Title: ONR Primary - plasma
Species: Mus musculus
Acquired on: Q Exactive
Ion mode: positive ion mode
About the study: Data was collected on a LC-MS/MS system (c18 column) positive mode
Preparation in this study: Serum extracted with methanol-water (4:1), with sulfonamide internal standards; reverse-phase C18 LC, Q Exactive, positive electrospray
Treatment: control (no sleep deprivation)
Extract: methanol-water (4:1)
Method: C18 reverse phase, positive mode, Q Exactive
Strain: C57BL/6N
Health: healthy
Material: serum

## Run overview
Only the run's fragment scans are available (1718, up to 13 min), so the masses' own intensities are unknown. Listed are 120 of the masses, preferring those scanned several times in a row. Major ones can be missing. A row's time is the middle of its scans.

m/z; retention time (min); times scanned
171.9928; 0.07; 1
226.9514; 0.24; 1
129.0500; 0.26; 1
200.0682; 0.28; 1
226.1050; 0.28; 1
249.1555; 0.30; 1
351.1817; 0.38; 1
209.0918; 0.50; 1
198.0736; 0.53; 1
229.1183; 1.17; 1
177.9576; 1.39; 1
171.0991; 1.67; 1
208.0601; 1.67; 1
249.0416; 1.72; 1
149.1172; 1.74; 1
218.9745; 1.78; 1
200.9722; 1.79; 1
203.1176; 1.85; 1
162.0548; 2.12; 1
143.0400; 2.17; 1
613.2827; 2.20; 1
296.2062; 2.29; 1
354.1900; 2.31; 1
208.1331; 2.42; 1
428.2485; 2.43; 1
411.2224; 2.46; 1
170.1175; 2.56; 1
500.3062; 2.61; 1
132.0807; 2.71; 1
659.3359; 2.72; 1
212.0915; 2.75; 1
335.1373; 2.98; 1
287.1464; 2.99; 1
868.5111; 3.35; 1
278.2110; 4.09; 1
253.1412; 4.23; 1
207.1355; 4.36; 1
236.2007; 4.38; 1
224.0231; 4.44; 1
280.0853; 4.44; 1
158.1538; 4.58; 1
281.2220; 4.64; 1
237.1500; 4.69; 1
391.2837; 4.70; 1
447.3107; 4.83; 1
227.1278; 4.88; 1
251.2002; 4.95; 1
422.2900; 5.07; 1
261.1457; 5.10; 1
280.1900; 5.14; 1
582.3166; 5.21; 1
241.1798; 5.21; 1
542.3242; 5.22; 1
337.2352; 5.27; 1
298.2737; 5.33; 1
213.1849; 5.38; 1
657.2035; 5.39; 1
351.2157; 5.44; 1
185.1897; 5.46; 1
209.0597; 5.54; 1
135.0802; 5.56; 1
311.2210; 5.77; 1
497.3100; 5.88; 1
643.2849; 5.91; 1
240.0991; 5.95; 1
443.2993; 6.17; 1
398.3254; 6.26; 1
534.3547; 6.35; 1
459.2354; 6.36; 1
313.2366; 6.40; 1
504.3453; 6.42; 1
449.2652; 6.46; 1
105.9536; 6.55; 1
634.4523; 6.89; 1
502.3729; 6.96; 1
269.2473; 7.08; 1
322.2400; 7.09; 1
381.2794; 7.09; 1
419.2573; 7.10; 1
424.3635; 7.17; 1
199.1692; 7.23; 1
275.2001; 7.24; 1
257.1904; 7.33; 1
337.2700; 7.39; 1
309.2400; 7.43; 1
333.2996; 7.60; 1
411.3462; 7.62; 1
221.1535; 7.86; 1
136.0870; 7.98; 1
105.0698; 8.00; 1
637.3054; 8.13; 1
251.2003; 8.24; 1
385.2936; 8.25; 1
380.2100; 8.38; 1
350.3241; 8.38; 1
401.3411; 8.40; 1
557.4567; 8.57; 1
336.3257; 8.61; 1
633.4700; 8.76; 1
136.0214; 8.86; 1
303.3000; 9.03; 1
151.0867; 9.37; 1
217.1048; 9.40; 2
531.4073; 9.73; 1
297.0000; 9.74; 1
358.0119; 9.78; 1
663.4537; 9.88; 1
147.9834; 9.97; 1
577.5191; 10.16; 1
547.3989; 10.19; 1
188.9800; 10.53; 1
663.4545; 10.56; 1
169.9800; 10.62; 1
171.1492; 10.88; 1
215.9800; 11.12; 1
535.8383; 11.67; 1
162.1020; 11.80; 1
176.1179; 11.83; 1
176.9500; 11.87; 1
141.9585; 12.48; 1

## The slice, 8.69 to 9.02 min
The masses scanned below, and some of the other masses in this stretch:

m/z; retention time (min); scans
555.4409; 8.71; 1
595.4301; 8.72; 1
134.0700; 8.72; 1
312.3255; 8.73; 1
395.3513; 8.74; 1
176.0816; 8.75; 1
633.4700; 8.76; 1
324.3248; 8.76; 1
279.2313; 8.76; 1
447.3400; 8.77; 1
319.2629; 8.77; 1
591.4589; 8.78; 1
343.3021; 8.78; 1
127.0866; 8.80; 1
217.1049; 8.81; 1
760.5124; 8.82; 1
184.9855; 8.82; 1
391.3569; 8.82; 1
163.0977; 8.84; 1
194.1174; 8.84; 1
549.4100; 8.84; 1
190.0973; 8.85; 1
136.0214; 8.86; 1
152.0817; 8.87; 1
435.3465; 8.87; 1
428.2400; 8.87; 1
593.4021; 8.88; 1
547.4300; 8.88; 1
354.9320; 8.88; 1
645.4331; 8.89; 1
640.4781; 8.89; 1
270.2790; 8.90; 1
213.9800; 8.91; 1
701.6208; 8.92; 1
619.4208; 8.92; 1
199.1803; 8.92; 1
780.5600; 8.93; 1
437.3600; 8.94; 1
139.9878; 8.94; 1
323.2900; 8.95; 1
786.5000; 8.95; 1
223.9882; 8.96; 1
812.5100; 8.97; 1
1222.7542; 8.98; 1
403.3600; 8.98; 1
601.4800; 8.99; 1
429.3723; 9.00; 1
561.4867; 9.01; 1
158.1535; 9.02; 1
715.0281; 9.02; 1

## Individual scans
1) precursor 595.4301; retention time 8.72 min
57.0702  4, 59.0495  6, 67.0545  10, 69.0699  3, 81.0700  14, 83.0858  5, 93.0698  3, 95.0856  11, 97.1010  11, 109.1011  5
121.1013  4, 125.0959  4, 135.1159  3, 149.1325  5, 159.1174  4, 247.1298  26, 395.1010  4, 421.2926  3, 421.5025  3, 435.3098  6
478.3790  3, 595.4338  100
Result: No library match. No formula scored well. Fragments with one fitting formula: 159.1174 C12H15+, 149.1325 C11H17+, 125.0959 C8H13O+, 121.1013 C9H13+, 109.1011 C8H13+, 97.1010 C7H13+, 95.0856 C7H11+, 93.0698 C7H9+, 83.0858 C6H11+, 81.0700 C6H9+, 69.0699 C5H9+, 67.0545 C5H7+, 59.0495 C3H7O+, 57.0702 C4H9+.

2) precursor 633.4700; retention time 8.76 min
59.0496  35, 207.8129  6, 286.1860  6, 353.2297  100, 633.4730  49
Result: Best ion formula, uncertain: C36H66NaO7+. Another ion of the same compound would help confirm this.
Assigned peaks: 59.0496 = C3H7O+ | 353.2297 = C18H34NaO5+ | 633.4730 = precursor

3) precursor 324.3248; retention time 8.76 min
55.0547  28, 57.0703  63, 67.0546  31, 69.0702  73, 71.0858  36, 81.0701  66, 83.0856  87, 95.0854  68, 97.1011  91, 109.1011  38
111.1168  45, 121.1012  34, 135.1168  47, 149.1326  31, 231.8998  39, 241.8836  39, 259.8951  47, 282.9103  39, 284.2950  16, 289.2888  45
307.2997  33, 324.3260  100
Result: Probably FA 21:1 amide, C21H41NO, as [M+H]+.
Assigned peaks: 55.0547 = C4H7+ | 57.0703 = C4H9+ | 67.0546 = C5H7+ | 69.0702 = C5H9+ | 71.0858 = C5H11+ | 81.0701 = C6H9+ | 83.0856 = C6H11+ | 95.0854 = C7H11+ | 97.1011 = C7H13+ | 109.1011 = C8H13+ | 111.1168 = C8H15+ | 121.1012 = C9H13+ | 135.1168 = C10H15+ | 149.1326 = C11H17+ | 284.2950 = C18H38NO+ (C3H4 lost) | 289.2888 = C21H37+ (H2O + NH3 lost) | 307.2997 = C21H39O+ (NH3 lost) | 324.3260 = precursor

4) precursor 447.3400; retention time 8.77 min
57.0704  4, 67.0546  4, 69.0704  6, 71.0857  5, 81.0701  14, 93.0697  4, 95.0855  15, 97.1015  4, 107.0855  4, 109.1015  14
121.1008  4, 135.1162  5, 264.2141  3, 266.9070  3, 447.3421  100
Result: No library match. Candidate ion formulas, none certain: C27H47N2OS+ 0.27. Fragments with one fitting formula: 135.1162 C10H15+, 121.1008 C9H13+, 109.1015 C8H13+, 107.0855 C8H11+, 97.1015 C7H13+, 95.0855 C7H11+, 93.0697 C7H9+, 81.0701 C6H9+, 71.0857 C5H11+, 69.0704 C5H9+, 67.0546 C5H7+, 57.0704 C4H9+.

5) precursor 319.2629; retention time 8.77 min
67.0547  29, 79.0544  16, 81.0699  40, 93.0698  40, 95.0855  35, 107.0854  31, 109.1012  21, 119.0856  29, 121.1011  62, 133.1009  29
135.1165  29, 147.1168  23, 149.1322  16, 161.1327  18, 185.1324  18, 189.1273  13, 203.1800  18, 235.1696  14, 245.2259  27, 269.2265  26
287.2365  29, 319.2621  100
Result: A weak lead: FA 20:3;O methyl ester, C21H36O3, [M+H-H2O]+.
Assigned peaks: 67.0547 = C5H7+ | 79.0544 = C6H7+ | 81.0699 = C6H9+ | 93.0698 = C7H9+ | 95.0855 = C7H11+ | 107.0854 = C8H11+ | 109.1012 = C8H13+ | 119.0856 = C9H11+ | 121.1011 = C9H13+ | 133.1009 = C10H13+ | 135.1165 = C10H15+ | 147.1168 = C11H15+ | 149.1322 = C11H17+ | 161.1327 = C12H17+ | 189.1273 = C13H17O+ | 203.1800 = C15H23+ | 235.1696 = C15H23O2+ (C6H12 lost) | 245.2259 = C18H29+ (C3H6O2 lost) | 269.2265 = C20H29+ | 287.2365 = C20H31O+ (CH4O lost) | 319.2621 = precursor

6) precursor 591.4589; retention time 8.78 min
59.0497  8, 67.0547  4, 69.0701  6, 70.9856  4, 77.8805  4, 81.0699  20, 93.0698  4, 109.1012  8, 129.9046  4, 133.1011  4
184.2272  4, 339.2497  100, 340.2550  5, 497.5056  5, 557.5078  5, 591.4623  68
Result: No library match. Candidate ion formulas, none certain: C34H64NaO6+ 0.19. Fragments with one fitting formula: 109.1012 C8H13+, 81.0699 C6H9+, 69.0701 C5H9+, 59.0497 C3H7O+.

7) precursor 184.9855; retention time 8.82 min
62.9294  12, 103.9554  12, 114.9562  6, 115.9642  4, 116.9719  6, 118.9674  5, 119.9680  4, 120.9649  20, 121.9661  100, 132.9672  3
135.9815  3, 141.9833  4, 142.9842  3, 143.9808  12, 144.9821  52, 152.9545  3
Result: Likely inorganic or metal-containing ion.

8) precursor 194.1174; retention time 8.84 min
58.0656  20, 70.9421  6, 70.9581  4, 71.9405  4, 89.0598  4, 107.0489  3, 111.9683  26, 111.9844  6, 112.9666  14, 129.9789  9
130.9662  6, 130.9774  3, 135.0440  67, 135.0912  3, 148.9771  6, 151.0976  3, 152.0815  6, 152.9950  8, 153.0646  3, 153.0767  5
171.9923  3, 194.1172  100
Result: Tentatively (4-carboxyphenyl)methyl-trimethylazanium, C[N+](C)(C)Cc1ccc(C(=O)O)cc1 (C11H16NO2, [M]+).
Ranked candidates for C11H16NO2 [M]+: (4-carboxyphenyl)methyl-trimethylazanium, C[N+](C)(C)Cc1ccc(C(=O)O)cc1: 51% | other: 49%
Assigned peaks: 58.0656 = C3H8N+ | 107.0489 = C7H7O+ (C4H9NO lost) | 135.0440 = C8H7O2+ (C3H9N lost) | 194.1172 = precursor

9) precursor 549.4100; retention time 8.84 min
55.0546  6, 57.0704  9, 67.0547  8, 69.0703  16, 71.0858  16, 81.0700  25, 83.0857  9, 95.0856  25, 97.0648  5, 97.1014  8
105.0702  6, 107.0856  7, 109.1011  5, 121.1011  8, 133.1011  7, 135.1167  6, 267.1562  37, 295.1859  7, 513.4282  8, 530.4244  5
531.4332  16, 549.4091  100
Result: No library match. No formula scored well. Fragments with one fitting formula: 135.1167 C10H15+, 133.1011 C10H13+, 121.1011 C9H13+, 109.1011 C8H13+, 107.0856 C8H11+, 105.0702 C8H9+, 97.1014 C7H13+, 97.0648 C6H9O+, 95.0856 C7H11+, 83.0857 C6H11+, 81.0700 C6H9+, 71.0858 C5H11+, 69.0703 C5H9+, 67.0547 C5H7+, 57.0704 C4H9+, 55.0546 C4H7+.

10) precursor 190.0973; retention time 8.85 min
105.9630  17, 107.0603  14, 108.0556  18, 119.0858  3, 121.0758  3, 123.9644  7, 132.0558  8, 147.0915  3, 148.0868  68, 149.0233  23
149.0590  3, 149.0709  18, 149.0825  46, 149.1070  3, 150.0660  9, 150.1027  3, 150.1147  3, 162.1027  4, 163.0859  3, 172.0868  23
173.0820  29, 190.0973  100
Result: Ion C10H12N3O+, likely [M+H]+ of C10H11N3O; structure open.
Ranked candidates for C10H11N3O [M+H]+: Cc1cc(C)n2c(=O)cc(C)nc2n1 (in silico): 10% | other: 90%
Assigned peaks: 107.0603 = C6H7N2+ (C4H5NO lost) | 108.0556 = C5H6N3+ (C5H6O lost) | 119.0858 = C9H11+ (CHN3O lost) | 121.0758 = C7H9N2+ (C3H3NO lost) | 132.0558 = C7H6N3+ (C3H6O lost) | 147.0915 = C9H11N2+ (HNCO lost) | 148.0868 = C8H10N3+ (C2H2O lost) | 149.0709 = C8H9N2O+ (C2H3N lost) | 150.0660 = C7H8N3O+ (C3H4 lost) | 162.1027 = C9H12N3+ (CO lost) | 163.0859 = C9H11N2O+ (HCN lost) | 172.0868 = C10H10N3+ (H2O lost) | 190.0973 = precursor

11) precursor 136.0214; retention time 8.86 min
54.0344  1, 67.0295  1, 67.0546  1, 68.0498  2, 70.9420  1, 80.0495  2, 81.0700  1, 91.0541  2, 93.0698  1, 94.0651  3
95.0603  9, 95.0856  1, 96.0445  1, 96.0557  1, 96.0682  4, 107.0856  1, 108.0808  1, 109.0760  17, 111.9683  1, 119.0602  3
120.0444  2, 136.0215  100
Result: Best ion formula, uncertain: C7H6NS+. The call may need more than this one scan.

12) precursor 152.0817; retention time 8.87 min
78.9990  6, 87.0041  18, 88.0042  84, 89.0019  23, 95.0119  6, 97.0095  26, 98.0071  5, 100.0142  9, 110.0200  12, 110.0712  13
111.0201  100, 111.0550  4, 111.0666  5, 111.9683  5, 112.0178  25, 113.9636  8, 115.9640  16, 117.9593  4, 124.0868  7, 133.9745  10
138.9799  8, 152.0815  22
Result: Best ion formula, uncertain: C7H10N3O+. The call may need more than this one scan. Much of the strong signal is not assigned to this ion.

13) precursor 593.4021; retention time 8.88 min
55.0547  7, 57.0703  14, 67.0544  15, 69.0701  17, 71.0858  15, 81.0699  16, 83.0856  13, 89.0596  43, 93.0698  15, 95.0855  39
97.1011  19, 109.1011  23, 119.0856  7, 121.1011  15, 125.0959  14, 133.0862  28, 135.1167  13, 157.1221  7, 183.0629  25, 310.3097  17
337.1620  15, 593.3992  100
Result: Ion C32H58NaO8+, likely [M+Na]+ of C32H58O8; structure open.
Assigned peaks: 55.0547 = C4H7+ | 57.0703 = C4H9+ | 67.0544 = C5H7+ | 69.0701 = C5H9+ | 71.0858 = C5H11+ | 81.0699 = C6H9+ | 83.0856 = C6H11+ | 93.0698 = C7H9+ | 95.0855 = C7H11+ | 97.1011 = C7H13+ | 109.1011 = C8H13+ | 119.0856 = C9H11+ | 121.1011 = C9H13+ | 125.0959 = C8H13O+ | 135.1167 = C10H15+ | 157.1221 = C9H17O2+ | 183.0629 = C7H12NaO4+ | 337.1620 = C16H26NaO6+ | 593.3992 = precursor

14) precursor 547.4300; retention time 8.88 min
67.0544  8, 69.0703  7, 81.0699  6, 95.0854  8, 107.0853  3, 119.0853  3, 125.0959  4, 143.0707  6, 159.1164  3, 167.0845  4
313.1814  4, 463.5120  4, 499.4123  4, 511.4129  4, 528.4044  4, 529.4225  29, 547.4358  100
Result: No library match. Candidate ion formulas, none certain: C29H59N2O7+ 0.59. If right, neutral C29H58N2O7, [M+H]+. Assuming C29H59N2O7+: assigned product ions: 529.4225 C29H57N2O6+, 499.4123 C28H55N2O5+, 167.0845 C13H11+, 159.1164 C12H15+, 143.0707 C7H11O3+, 125.0959 C8H13O+, 119.0853 C9H11+, 107.0853 C8H11+, 95.0854 C7H11+, 81.0699 C6H9+, 69.0703 C5H9+, 67.0544 C5H7+.

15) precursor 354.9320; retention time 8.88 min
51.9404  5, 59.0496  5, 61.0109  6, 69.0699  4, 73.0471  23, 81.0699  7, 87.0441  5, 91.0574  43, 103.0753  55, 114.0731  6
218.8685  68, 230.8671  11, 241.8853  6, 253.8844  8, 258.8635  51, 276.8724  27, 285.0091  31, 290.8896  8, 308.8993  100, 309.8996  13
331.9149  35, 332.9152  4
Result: Likely inorganic or metal-containing ion.

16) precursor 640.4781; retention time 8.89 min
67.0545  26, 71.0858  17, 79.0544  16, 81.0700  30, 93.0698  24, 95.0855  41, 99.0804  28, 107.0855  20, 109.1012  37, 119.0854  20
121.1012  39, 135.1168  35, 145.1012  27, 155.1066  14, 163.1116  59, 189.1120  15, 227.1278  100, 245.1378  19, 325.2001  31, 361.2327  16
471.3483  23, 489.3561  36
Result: Best ion formula, uncertain: C36H66NO8+.
Assigned peaks: 67.0545 = C5H7+ | 71.0858 = C5H11+ | 79.0544 = C6H7+ | 81.0700 = C6H9+ | 93.0698 = C7H9+ | 95.0855 = C7H11+ | 99.0804 = C6H11O+ | 107.0855 = C8H11+ | 109.1012 = C8H13+ | 119.0854 = C9H11+ | 121.1012 = C9H13+ | 135.1168 = C10H15+ | 145.1012 = C11H13+ | 155.1066 = C9H15O2+ | 163.1116 = C11H15O+ | 189.1120 = C9H17O4+ | 227.1278 = C12H19O4+ | 245.1378 = C12H21O5+ | 325.2001 = C18H29O5+

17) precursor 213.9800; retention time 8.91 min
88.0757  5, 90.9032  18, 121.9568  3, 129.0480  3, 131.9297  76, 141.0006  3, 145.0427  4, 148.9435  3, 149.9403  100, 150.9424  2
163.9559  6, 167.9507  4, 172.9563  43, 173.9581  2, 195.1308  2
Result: Likely inorganic or metal-containing ion.

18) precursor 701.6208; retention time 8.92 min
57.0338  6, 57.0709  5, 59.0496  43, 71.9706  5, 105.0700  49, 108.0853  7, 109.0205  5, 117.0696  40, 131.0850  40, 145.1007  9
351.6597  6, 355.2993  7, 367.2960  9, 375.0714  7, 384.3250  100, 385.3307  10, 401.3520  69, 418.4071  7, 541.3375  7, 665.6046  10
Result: Best ion formula, uncertain: C44H81N2O4+.
Ranked candidates for C44H80N2O4 [M+H]+: CCCCCCC(O)CCCCCCCCCCC(=O)NCc1cccc(CNC(=O)CCCCCCCCCCC(O)CCCCCC)c1: 32% | CCCCCCC(O)CCCCCCCCCCC(=O)NCc1ccc(CNC(=O)CCCCCCCCCCC(O)CCCCCC)cc1: 8% | CCC(O)CCCCCCCCCCCCCCC(=O)NCc1cccc(CNC(=O)CCCCCCCCCCCCCCC(O)CC)c1: 3% | CCCC(O)CCCCCCCCCCCCCC(=O)NCc1cccc(CNC(=O)CCCCCCCCCCCCCC(O)CCC)c1: 3% | other: 54%
Assigned peaks: 57.0338 = C3H5O+ | 59.0496 = C3H7O+ | 105.0700 = C8H9+ | 117.0696 = C9H9+ | 131.0850 = C10H11+ | 145.1007 = C11H13+ | 355.2993 = C25H39O+ | 367.2960 = C21H39N2O3+ | 384.3250 = C26H42NO+ | 401.3520 = C26H45N2O+

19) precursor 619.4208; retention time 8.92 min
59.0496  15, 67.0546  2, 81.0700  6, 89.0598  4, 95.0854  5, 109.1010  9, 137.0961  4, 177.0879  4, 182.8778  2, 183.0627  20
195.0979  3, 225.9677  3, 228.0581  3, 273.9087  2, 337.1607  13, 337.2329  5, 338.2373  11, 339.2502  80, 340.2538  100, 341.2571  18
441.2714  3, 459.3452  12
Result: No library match. No formula scored well. Fragments with one fitting formula: 109.1010 C8H13+, 95.0854 C7H11+, 81.0700 C6H9+, 59.0496 C3H7O+.

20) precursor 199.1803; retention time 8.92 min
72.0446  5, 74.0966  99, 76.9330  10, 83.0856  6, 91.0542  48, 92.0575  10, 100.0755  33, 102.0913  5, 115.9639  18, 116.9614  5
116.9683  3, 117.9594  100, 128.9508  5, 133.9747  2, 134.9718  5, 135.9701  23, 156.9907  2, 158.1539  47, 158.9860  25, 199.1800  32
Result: The ion is C11H23N2O+.
Assigned peaks: 72.0446 = C3H6NO+ | 74.0966 = C4H12N+ | 83.0856 = C6H11+ | 91.0542 = C7H7+ | 100.0755 = C5H10NO+ (C6H13N lost) | 102.0913 = C5H12NO+ (C6H11N lost) | 158.1539 = C9H20NO+ (C2H3N lost) | 199.1800 = precursor

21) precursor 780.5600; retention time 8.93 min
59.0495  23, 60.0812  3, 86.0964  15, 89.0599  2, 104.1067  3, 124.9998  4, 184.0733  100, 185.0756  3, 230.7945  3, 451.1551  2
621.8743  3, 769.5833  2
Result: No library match. No formula scored well. Fragments with one fitting formula: 86.0964 C5H12N+, 59.0495 C3H7O+.

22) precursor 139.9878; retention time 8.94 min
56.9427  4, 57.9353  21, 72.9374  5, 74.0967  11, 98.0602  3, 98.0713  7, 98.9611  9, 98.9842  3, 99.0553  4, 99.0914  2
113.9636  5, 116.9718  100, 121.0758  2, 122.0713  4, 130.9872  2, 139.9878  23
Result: Probably not a sample metabolite as such: nickel adduct ion, NiC4H6N2+.

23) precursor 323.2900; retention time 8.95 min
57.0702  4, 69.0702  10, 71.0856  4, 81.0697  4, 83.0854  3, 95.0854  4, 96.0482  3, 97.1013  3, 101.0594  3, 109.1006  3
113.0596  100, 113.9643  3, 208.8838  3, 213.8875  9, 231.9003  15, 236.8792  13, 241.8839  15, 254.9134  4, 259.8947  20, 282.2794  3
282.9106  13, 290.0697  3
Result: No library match. No formula scored well. Fragments with one fitting formula: 113.0596 C6H9O2+, 69.0702 C5H9+.

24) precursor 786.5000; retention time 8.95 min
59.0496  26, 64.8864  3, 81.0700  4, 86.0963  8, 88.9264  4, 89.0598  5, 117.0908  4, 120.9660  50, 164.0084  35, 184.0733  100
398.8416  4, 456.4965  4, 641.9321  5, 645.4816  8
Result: Best ion formula, uncertain: C43H74NNaO8P+.
Assigned peaks: 59.0496 = C3H7O+ | 86.0963 = C5H12N+ | 117.0908 = C6H13O2+ | 164.0084 = C2H8NNaO4P+

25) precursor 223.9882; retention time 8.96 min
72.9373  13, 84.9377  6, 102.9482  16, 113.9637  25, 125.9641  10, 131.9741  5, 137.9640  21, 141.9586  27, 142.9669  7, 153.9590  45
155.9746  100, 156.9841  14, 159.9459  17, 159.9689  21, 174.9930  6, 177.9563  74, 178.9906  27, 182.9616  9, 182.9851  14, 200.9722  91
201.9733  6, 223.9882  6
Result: Likely inorganic or metal-containing ion.

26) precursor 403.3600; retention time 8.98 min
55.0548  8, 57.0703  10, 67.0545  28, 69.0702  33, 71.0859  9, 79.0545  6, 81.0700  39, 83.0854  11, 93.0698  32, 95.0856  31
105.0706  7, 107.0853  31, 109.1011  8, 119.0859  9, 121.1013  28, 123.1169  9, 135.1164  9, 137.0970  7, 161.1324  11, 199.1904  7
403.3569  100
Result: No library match. No formula scored well. Fragments with one fitting formula: 161.1324 C12H17+, 135.1164 C10H15+, 123.1169 C9H15+, 121.1013 C9H13+, 119.0859 C9H11+, 109.1011 C8H13+, 107.0853 C8H11+, 95.0856 C7H11+, 93.0698 C7H9+, 83.0854 C6H11+, 81.0700 C6H9+, 79.0545 C6H7+, 71.0859 C5H11+, 69.0702 C5H9+, 67.0545 C5H7+, 57.0703 C4H9+, 55.0548 C4H7+.

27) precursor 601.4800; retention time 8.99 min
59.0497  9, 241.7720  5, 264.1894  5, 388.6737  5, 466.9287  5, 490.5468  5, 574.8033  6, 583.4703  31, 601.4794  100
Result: Ion C36H66NaO5+, likely [M+Na]+ of C36H66O5; structure open. A better scan would help confirm this.
Ranked candidates for C36H66O5 [M+Na]+: CCCCCC=CCCC(CCCCCCCC(=O)O)OC(CCC=CCCCCC)CCCCCCCC(=O)O: 6% | CCCCCCCCCCCCCC(O)C1CCC(C(O)CCCCCCCCCCCCC2=CC(C)OC2=O)O1 (in silico): 4% | other: 90%
Assigned peaks: 59.0497 = C3H7O+ | 583.4703 = C36H64NaO4+ (H2O lost) | 601.4794 = precursor

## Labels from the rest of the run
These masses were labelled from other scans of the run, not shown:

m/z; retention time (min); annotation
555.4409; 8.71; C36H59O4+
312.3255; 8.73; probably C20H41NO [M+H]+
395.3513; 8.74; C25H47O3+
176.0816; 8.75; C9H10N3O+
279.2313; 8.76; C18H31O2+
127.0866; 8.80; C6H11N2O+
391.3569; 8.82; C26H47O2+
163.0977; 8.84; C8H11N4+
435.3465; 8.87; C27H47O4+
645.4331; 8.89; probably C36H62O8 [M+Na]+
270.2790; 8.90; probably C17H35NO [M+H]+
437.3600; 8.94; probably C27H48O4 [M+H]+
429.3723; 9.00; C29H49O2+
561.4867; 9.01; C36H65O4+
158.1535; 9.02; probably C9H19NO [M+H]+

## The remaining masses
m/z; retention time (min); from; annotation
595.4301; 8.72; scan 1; unlabelled
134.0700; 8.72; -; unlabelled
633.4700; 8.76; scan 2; tentatively C36H66NaO7+
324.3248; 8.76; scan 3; likely FA 21:1 amide, C21H41NO [M+H]+
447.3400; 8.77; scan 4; unlabelled
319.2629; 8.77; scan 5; tentatively FA 20:3;O methyl ester, C21H36O3 [M+H-H2O]+
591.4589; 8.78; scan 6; unlabelled
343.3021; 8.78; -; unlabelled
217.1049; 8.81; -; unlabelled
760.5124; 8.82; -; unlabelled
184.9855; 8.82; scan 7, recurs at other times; probably an inorganic or metal-containing ion (perhaps background, or a peak's tail)
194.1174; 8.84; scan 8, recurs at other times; tentatively (4-carboxyphenyl)methyl-trimethylazanium, C11H16NO2 [M]+, usually a lab contaminant (perhaps background, or a peak's tail)
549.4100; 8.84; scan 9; unlabelled
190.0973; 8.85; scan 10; probably C10H11N3O [M+H]+
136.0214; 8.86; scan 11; tentatively C7H6NS+
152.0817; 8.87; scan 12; tentatively C7H10N3O+ (the spectrum may be mixed)
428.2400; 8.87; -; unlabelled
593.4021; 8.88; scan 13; probably C32H58O8 [M+Na]+
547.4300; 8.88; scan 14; unlabelled
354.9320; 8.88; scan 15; probably an inorganic or metal-containing ion
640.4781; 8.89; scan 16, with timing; probably [M+NH4]+ of the molecule that gives 645.4331 (C36H62O8)
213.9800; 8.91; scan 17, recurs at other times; probably an inorganic or metal-containing ion (perhaps background, or a peak's tail)
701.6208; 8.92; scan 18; tentatively C44H81N2O4+
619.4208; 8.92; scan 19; unlabelled
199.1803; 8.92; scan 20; C11H23N2O+
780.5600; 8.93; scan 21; unlabelled
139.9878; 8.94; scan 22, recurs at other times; probably a nickel adduct ion (perhaps background, or a peak's tail)
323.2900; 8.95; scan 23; unlabelled
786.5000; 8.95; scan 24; tentatively C43H74NNaO8P+
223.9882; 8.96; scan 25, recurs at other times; probably an inorganic or metal-containing ion (perhaps background, or a peak's tail)
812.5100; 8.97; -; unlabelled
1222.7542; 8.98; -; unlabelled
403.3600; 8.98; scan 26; unlabelled
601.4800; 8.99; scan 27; probably C36H66O5 [M+Na]+
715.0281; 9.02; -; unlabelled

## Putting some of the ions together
- At 8.89 min, 2 masses probably come from one molecule, C36H62O8: 645.4331 [M+Na]+ and 640.4781 [M+NH4]+.